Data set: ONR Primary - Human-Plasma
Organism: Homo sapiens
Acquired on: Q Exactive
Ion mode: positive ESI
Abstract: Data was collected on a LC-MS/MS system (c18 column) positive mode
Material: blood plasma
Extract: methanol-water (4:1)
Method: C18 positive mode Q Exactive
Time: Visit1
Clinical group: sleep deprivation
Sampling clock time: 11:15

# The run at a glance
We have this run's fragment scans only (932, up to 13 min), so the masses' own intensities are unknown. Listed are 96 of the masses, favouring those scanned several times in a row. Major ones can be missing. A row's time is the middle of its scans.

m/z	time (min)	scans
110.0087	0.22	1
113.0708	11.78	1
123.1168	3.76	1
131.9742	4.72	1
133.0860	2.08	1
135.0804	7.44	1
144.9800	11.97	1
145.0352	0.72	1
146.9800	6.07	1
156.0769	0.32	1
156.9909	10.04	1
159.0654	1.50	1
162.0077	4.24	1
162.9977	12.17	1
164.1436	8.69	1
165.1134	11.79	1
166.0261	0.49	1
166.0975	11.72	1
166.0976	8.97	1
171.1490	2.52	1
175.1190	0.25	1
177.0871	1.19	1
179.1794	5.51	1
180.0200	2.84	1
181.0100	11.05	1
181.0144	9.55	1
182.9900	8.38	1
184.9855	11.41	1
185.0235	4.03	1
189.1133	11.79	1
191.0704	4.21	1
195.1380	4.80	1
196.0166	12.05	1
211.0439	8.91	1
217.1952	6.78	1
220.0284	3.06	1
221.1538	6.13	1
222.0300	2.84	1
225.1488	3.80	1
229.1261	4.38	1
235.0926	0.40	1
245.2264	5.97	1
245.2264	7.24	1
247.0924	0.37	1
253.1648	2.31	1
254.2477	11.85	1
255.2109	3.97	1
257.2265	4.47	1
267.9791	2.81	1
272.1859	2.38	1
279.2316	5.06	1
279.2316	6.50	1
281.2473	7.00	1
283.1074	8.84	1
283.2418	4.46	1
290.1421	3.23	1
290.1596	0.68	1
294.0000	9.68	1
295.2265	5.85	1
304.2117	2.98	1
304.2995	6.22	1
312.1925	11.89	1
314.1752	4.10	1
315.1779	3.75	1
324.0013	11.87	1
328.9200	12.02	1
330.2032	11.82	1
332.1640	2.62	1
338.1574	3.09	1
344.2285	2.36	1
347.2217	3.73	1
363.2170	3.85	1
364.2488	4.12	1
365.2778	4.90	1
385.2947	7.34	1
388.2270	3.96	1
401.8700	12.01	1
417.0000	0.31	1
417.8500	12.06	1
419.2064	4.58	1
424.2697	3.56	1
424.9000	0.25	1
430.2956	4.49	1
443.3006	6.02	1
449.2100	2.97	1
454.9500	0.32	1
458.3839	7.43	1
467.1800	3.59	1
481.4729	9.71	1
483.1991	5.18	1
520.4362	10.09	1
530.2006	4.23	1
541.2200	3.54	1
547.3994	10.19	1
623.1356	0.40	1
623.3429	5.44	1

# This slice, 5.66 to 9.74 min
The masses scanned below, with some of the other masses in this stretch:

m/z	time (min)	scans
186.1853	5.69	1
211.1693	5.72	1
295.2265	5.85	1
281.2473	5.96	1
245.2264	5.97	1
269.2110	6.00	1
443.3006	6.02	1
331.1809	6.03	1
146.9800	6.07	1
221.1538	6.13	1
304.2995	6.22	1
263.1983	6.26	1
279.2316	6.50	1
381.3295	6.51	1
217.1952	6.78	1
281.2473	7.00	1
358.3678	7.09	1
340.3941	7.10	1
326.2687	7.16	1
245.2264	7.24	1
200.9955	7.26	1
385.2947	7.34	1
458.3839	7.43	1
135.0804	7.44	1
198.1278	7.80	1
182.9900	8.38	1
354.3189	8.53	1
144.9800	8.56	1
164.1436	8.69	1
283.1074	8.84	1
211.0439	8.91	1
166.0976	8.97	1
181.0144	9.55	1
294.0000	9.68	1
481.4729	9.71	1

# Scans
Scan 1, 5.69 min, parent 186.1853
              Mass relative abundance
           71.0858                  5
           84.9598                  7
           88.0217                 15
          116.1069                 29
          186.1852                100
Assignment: Ion C11H24NO+, likely [M+H]+ of C11H23NO; structure open.
Peaks:
- 71.0858 C5H11+
- 116.1069 C6H14NO+ loss of C5H10
- 186.1852 C11H24NO+ (precursor)
Possible structures for C11H23NO [M+H]+ (probability):
- CCC(C)CNC(=O)C(C)C(C)C (in silico) (12%)
- N-[(2S)-2-methylbutyl]hexanamide, CCCCCC(=O)NCC(C)CC (8%)
- 3-methyl-N-(2-methylbutyl)pentanamide, CCC(C)CNC(=O)CC(C)CC (8%)
- N-pentylhexanamide, CCCCCNC(=O)CCCCC (7%)
- not listed (65%)

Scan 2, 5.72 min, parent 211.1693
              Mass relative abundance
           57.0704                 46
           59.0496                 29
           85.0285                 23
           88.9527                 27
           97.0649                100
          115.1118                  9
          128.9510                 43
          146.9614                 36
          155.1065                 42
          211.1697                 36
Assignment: Ion C13H23O2+, likely [M+H]+ of C13H22O2; structure open.
Peaks:
- 57.0704 C4H9+
- 59.0496 C3H7O+
- 85.0285 C4H5O2+
- 97.0649 C6H9O+
- 115.1118 C7H15O+ loss of C6H8O
- 155.1065 C9H15O2+ loss of C4H8
- 211.1697 C13H23O2+ (precursor)

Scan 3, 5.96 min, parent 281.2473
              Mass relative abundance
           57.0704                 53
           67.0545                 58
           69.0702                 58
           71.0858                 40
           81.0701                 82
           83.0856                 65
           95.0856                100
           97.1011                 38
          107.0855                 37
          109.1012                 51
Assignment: FA 18:2, C18H32O2, [M+H]+ (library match).
Peaks:
- 57.0704 C4H9+
- 67.0545 C5H7+
- 69.0702 C5H9+
- 71.0858 C5H11+
- 81.0701 C6H9+
- 83.0856 C6H11+
- 95.0856 C7H11+
- 97.1011 C7H13+
- 107.0855 C8H11+
- 109.1012 C8H13+

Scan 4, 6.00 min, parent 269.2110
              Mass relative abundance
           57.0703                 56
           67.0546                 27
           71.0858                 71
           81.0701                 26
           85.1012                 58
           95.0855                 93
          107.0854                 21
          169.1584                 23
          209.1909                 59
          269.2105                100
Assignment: Ion formula C16H29O3+; adduct and structure open.
Peaks:
- 57.0703 C4H9+
- 67.0546 C5H7+
- 71.0858 C5H11+
- 81.0701 C6H9+
- 85.1012 C6H13+
- 95.0855 C7H11+
- 107.0854 C8H11+
- 169.1584 C11H21O+
- 209.1909 C14H25O+ loss of C2H4O2
- 269.2105 C16H29O3+ (precursor)

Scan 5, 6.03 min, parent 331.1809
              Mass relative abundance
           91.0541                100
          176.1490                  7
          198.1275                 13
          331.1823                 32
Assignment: Best ion formula, uncertain: C22H23N2O+.
Peaks:
- 91.0541 C7H7+
- 198.1275 C14H16N+
- 331.1823 C22H23N2O+ (precursor)

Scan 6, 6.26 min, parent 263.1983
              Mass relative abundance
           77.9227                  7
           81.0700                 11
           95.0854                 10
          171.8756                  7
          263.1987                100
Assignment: Ion formula C15H28NaO2+; adduct and structure open. This ion alone may not settle the call.
Peaks:
- 81.0700 C6H9+
- 95.0854 C7H11+
- 263.1987 C15H28NaO2+ (precursor)

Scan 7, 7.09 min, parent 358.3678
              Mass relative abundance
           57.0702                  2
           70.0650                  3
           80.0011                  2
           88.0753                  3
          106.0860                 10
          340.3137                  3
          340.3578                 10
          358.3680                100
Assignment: Ion formula C22H48NO2+; adduct and structure open.
Peaks:
- 57.0702 C4H9+
- 340.3578 C22H46NO+ loss of H2O
- 358.3680 C22H48NO2+ (precursor)

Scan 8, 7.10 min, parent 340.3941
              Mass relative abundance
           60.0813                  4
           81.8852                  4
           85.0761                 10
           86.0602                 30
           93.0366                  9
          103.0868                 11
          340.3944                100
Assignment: Fragments with one fitting formula: 103.0868 C4H11N2O+, 86.0602 C4H8NO+, 85.0761 C4H9N2+, 60.0813 C3H10N+. No formula scored well. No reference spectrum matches.

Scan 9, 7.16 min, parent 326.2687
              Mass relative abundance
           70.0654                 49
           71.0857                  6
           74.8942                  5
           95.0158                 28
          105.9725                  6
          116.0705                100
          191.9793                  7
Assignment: Ion formula C19H36NO3+; adduct and structure open. Class: Carboxylic acids and derivatives.
Peaks:
- 70.0654 C4H8N+
- 71.0857 C5H11+
- 116.0705 C5H10NO2+
Possible structures (probability):
- 1-tetradecanoylpyrrolidine-2-carboxylic acid, CCCCCCCCCCCCCC(=O)N1CCCC1C(=O)O as [M+H]+ (45%)
- Ser-C16:0, CCCCCCCCCCCCCCCC(=O)NC(CO)C(=O)O as [M+H-H2O]+ (9%)
- not listed (46%)

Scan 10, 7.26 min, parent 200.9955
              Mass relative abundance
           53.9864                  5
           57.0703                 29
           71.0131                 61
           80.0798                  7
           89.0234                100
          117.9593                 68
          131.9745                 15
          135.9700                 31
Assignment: Fragments with one fitting formula: 89.0234 C3H5O3+, 71.0131 C3H3O2+. No formula scored well. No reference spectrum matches.

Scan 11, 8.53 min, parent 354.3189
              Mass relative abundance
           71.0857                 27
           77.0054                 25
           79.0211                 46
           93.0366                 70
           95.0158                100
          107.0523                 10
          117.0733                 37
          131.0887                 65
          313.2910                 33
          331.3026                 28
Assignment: Fragments with one fitting formula: 71.0857 C5H11+. No formula scored well. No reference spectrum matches.

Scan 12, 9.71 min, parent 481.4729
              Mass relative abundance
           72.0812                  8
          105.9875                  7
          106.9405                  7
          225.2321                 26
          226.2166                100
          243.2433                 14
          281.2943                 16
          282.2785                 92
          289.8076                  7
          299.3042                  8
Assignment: Ion C30H61N2O2+, likely [M+H]+ of C30H60N2O2; structure open.
Peaks:
- 72.0812 C4H10N+
- 225.2321 C14H29N2+
- 226.2166 C14H28NO+
- 243.2433 C14H31N2O+
- 281.2943 C18H37N2+
- 282.2785 C18H36NO+
Possible structures for C30H60N2O2 [M+H]+ (probability):
- CCCCCCCCCCCCCCCC(=O)NCCNC(=O)CCCCCCCCCCC (in silico) (18%)
- not listed (82%)

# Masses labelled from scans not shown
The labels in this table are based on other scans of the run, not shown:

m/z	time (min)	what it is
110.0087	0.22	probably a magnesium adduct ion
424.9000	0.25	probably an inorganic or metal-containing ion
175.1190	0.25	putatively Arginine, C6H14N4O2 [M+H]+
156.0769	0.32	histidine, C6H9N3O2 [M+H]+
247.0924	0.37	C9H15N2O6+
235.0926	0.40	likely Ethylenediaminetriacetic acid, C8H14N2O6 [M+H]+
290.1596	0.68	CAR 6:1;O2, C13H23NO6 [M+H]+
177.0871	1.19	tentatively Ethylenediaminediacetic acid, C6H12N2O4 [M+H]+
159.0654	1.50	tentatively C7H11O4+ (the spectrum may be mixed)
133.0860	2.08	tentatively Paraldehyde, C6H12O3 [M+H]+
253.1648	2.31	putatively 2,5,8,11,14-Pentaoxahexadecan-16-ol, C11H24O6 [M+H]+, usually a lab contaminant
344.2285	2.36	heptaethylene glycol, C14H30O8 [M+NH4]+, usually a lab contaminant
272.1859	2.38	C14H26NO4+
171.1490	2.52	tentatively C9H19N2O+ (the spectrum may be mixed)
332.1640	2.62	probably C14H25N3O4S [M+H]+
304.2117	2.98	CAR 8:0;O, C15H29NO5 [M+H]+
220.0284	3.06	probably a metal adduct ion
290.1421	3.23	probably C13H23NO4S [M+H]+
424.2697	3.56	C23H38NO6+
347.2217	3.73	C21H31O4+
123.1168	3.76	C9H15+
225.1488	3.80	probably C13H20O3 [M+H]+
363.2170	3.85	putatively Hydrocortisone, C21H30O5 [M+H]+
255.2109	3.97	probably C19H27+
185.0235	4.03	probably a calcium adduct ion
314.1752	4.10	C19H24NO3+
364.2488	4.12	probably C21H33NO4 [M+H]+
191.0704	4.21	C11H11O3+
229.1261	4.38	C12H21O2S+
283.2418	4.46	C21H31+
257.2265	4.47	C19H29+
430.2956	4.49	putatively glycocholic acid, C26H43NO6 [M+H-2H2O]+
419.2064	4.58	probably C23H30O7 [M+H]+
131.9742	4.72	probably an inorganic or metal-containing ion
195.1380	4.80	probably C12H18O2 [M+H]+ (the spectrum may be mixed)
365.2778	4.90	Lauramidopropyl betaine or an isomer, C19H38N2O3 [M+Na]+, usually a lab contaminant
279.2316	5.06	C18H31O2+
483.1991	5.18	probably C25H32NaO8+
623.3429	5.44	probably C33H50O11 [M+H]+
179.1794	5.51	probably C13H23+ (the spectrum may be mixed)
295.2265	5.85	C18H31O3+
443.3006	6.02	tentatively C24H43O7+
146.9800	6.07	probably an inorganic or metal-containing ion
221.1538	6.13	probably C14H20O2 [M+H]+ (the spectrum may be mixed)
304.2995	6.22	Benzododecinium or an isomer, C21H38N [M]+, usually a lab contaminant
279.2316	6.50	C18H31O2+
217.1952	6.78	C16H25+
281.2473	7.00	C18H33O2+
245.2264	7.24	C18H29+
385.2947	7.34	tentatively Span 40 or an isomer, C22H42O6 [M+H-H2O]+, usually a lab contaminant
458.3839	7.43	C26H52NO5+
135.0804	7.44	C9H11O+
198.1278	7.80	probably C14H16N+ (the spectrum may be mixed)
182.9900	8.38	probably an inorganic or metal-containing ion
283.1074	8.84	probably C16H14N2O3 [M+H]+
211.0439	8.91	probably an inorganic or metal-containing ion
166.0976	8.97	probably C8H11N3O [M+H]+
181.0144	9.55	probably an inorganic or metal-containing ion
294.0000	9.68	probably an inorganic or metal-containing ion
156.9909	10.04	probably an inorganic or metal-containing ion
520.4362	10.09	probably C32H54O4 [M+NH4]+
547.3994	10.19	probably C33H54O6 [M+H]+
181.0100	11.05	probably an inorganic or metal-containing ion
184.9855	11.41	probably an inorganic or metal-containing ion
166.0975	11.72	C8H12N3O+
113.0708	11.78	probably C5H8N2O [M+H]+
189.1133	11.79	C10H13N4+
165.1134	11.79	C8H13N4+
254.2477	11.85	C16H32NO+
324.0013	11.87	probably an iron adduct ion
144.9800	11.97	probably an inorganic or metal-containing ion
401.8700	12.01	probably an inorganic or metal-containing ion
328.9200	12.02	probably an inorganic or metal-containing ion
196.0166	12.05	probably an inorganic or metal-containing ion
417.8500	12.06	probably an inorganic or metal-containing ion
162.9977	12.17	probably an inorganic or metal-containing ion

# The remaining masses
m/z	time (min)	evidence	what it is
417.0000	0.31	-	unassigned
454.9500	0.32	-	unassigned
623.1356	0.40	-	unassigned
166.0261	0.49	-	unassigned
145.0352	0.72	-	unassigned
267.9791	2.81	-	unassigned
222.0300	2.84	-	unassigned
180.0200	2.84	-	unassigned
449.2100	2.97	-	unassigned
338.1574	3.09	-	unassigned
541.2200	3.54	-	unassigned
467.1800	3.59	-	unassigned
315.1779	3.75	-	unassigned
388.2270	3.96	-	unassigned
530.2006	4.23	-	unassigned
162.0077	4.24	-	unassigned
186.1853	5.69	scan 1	probably C11H23NO [M+H]+
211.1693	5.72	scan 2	probably C13H22O2 [M+H]+
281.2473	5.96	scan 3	putatively FA 18:2, C18H32O2 [M+H]+
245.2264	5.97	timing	probably [M+H-2H2O]+ of the molecule that gives 281.2473 (putatively FA 18:2)
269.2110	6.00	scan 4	C16H29O3+
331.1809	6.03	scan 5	tentatively C22H23N2O+
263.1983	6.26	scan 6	probably C15H28NaO2+
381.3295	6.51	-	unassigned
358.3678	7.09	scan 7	C22H48NO2+
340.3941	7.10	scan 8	unassigned
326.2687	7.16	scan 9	C19H36NO3+
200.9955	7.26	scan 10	unassigned
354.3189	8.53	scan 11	unassigned
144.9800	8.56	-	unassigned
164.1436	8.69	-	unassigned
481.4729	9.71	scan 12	probably C30H60N2O2 [M+H]+
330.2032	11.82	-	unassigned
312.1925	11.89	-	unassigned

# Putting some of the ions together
- At 5.96 min, 2 masses probably come from one molecule, putatively FA 18:2 (C18H32O2): 281.2473 [M+H]+ and 245.2264 [M+H-2H2O]+.